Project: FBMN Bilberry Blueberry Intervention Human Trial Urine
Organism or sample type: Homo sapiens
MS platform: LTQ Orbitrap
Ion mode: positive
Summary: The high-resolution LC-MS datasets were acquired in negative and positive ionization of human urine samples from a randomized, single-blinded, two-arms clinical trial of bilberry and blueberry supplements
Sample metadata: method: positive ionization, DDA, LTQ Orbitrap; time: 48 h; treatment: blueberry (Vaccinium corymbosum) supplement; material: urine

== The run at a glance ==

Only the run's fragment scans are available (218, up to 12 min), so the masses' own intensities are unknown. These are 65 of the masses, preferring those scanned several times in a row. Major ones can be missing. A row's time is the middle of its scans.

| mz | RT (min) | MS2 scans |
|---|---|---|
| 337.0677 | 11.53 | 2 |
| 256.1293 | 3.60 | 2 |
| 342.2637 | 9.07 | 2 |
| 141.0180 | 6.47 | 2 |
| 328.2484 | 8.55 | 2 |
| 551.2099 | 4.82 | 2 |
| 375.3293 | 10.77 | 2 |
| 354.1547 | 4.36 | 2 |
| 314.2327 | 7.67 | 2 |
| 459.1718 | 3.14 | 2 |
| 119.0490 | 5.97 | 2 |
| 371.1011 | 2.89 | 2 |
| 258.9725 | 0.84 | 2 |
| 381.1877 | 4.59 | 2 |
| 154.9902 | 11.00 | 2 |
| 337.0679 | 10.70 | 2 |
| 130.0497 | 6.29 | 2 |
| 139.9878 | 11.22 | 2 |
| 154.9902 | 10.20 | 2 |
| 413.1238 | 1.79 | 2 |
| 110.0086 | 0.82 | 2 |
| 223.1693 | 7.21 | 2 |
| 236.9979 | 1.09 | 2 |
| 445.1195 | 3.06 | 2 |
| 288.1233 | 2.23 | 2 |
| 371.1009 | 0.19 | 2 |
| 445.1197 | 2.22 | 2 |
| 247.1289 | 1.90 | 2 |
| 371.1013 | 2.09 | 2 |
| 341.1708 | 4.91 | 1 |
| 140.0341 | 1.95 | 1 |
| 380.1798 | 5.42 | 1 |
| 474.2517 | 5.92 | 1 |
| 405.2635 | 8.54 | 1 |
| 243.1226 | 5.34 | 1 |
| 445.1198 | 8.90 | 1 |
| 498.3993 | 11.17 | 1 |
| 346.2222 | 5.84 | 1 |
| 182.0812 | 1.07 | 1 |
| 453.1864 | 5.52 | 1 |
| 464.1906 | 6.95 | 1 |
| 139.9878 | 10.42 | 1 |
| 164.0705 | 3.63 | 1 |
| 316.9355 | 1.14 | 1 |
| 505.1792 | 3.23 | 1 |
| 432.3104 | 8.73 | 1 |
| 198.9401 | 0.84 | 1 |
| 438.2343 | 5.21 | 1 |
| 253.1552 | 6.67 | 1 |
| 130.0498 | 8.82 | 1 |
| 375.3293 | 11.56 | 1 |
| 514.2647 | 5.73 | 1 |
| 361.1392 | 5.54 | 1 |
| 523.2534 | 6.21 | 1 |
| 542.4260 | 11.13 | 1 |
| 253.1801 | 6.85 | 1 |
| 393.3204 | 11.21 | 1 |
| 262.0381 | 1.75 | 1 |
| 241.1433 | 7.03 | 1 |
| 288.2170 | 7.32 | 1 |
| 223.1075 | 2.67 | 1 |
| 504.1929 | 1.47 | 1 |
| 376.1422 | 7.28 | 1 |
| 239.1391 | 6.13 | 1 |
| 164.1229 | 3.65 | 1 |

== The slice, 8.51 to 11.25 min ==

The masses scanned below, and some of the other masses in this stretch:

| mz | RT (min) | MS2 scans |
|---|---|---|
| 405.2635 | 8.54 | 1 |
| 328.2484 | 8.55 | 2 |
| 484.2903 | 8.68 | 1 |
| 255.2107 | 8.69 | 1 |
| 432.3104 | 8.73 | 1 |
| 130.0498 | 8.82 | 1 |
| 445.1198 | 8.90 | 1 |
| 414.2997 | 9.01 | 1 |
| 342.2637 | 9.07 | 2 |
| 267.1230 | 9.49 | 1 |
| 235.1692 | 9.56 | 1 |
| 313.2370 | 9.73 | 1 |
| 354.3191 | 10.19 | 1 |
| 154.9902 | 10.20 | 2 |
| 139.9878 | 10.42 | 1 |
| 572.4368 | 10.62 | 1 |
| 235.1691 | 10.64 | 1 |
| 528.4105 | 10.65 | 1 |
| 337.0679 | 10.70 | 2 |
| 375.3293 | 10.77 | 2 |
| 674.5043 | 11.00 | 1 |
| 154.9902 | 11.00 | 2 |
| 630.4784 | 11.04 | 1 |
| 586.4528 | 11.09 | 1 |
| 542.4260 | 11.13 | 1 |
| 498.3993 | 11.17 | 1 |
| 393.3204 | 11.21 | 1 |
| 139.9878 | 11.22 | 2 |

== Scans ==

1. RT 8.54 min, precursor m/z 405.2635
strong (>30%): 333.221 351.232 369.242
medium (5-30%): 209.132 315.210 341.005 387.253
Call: Ion C24H37O5+, likely [M+H]+ of C24H36O5; structure open. Class: Steroids and steroid derivatives.
Candidates for C24H36O5 [M+H]+, with the chance of each:
12alpha-hydroxy-3,7-diketocholanic acid, CC(CCC(=O)O)C1CCC2C3C(=O)CC4CC(=O)CCC4(C)C3CC(O)C12C: 12%
3alpha,12alpha-Dihydroxy-6-oxo-5beta-chol-7-en-24-oic Acid, CC(CCC(=O)O)C1CCC2C3=CC(=O)C4CC(O)CCC4(C)C3CC(O)C21C: 6%
other: 82%
Peaks:
m/z 209.132 C16H17+
m/z 315.210 C24H27+
m/z 333.221 C24H29O+
m/z 351.232 C24H31O2+ (loss of 3 H2O)
m/z 369.242 C24H33O3+ (loss of 2 H2O)
m/z 387.253 C24H35O4+ (loss of H2O)

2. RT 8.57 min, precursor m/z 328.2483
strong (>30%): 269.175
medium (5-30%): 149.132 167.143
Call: Composition C18H34NO4+; not identified further. Class: Fatty Acyls.
Peaks:
m/z 149.132 C11H17+
m/z 167.143 C11H19O+
m/z 269.175 C15H25O4+ (loss of C3H9N)

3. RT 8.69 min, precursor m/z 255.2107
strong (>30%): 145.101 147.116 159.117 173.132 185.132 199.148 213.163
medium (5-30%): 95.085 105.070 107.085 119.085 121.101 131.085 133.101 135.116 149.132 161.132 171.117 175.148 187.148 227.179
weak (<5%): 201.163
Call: Composition C19H27+; not identified further. May be an in-source fragment.
Peaks:
m/z 95.085 C7H11+
m/z 105.070 C8H9+
m/z 107.085 C8H11+
m/z 119.085 C9H11+
m/z 121.101 C9H13+
m/z 131.085 C10H11+
m/z 133.101 C10H13+
m/z 135.116 C10H15+
m/z 145.101 C11H13+
m/z 147.116 C11H15+
m/z 149.132 C11H17+
m/z 159.117 C12H15+ (loss of C7H12)
m/z 161.132 C12H17+ (loss of C7H10)
m/z 171.117 C13H15+ (loss of C6H12)
m/z 173.132 C13H17+ (loss of C6H10)
m/z 175.148 C13H19+ (loss of C6H8)
m/z 185.132 C14H17+ (loss of C5H10)
m/z 187.148 C14H19+ (loss of C5H8)
m/z 199.148 C15H19+ (loss of C4H8)
m/z 201.163 C15H21+ (loss of C4H6)
m/z 213.163 C16H21+ (loss of C3H6)
m/z 227.179 C17H23+ (loss of C2H4)

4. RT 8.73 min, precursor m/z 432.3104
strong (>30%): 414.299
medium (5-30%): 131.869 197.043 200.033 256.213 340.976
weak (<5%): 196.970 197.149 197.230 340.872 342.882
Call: Composition C26H42NO4+; not identified further.
Peaks:
m/z 414.299 C26H40NO3+ (loss of H2O)

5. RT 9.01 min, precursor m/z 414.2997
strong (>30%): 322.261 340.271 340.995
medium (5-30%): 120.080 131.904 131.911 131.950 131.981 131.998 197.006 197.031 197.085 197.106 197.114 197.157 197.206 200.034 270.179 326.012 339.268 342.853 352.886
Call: Composition C26H40NO3+; not identified further. A better scan would help confirm this. Some main peaks are unassigned, so the spectrum may be mixed.

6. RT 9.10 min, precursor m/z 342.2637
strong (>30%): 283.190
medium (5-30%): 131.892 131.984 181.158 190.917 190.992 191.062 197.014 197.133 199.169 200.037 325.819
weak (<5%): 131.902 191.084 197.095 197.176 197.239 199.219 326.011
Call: Composition C19H36NO4+; not identified further.
Peaks:
m/z 181.158 C12H21O+
m/z 199.169 C12H23O2+
m/z 283.190 C16H27O4+ (loss of C3H9N)

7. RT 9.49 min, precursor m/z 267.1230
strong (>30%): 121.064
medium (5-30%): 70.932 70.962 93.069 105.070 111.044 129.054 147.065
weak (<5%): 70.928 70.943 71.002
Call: Composition C14H19O5+; not identified further.
Peaks:
m/z 93.069 C7H9+
m/z 105.070 C8H9+
m/z 111.044 C6H7O2+
m/z 121.064 C8H9O+
m/z 129.054 C6H9O3+
m/z 147.065 C6H11O4+

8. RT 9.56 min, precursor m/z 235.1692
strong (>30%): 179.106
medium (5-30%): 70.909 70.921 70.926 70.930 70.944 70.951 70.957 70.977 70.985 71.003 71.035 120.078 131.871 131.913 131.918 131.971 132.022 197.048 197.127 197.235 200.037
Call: Ion formula probably C15H23O2+. Some main peaks are unassigned, so the spectrum may be mixed.

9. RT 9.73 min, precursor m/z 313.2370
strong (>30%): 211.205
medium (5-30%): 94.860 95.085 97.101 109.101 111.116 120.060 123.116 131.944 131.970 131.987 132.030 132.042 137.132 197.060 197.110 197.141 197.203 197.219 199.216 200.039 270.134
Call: Composition C18H33O4+; not identified further.
Peaks:
m/z 95.085 C7H11+
m/z 97.101 C7H13+
m/z 109.101 C8H13+
m/z 111.116 C8H15+
m/z 123.116 C9H15+
m/z 137.132 C10H17+
m/z 211.205 C14H27O+

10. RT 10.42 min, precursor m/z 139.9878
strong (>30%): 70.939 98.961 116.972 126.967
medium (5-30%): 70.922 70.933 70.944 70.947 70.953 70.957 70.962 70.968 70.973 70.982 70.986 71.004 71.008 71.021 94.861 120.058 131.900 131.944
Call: Likely inorganic or metal-containing ion.

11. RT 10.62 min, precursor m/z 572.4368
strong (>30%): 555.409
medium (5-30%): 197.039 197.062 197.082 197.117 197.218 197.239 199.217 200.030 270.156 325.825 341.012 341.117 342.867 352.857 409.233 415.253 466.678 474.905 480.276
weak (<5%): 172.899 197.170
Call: Losses from the precursor: NH3 to 555.409.

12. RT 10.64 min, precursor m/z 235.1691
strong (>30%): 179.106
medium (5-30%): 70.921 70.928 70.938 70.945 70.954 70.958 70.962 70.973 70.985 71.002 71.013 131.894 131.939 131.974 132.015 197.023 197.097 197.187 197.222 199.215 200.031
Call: Composition C15H23O2+; not identified further.
Candidates for C15H22O2 [M+H]+, with the chance of each:
3,5-Ditert-butyl-4-hydroxybenzaldehyde, CC(C)(C)c1cc(C=O)cc(C(C)(C)C)c1O: 24%
other: 76%
Peaks:
m/z 71.013 C3H3O2+
m/z 179.106 C11H15O2+ (loss of C4H8)

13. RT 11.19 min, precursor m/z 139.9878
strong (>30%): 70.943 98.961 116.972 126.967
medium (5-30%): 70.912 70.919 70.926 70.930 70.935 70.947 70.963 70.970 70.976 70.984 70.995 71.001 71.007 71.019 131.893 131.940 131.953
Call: Likely inorganic or metal-containing ion.

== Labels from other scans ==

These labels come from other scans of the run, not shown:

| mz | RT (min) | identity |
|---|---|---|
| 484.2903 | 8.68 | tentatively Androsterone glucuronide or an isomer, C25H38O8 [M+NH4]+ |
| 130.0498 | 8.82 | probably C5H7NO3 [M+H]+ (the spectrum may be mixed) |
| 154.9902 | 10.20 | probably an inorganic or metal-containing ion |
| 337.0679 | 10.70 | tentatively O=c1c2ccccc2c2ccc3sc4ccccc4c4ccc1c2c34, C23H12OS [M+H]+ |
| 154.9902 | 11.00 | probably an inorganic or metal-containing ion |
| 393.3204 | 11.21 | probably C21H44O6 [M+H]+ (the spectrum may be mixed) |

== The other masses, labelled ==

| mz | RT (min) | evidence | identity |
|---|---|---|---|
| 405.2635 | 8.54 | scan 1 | probably C24H36O5 [M+H]+ |
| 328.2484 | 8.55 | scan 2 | C18H34NO4+ |
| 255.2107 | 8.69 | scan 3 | C19H27+ |
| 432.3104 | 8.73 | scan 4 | C26H42NO4+ |
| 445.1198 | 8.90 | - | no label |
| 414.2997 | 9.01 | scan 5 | probably C26H40NO3+ (the spectrum may be mixed) |
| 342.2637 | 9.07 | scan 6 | C19H36NO4+ |
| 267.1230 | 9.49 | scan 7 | C14H19O5+ |
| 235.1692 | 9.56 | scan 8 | tentatively C15H23O2+ (the spectrum may be mixed) |
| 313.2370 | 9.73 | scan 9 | C18H33O4+ |
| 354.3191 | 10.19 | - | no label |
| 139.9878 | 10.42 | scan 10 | probably an inorganic or metal-containing ion |
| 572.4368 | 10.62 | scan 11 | no label |
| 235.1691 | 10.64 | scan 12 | C15H23O2+ |
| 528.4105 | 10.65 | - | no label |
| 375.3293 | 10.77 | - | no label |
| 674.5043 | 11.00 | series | likely an ethoxylated polymer, in a series 44.026 Da apart in neutral mass |
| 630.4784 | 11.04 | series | likely an ethoxylated polymer, in a series 44.026 Da apart in neutral mass |
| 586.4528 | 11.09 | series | likely an ethoxylated polymer, in a series 44.026 Da apart in neutral mass |
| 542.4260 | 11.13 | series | likely an ethoxylated polymer, in a series 44.026 Da apart in neutral mass |
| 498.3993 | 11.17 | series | likely an ethoxylated polymer, in a series 44.026 Da apart in neutral mass |
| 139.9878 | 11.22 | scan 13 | probably an inorganic or metal-containing ion |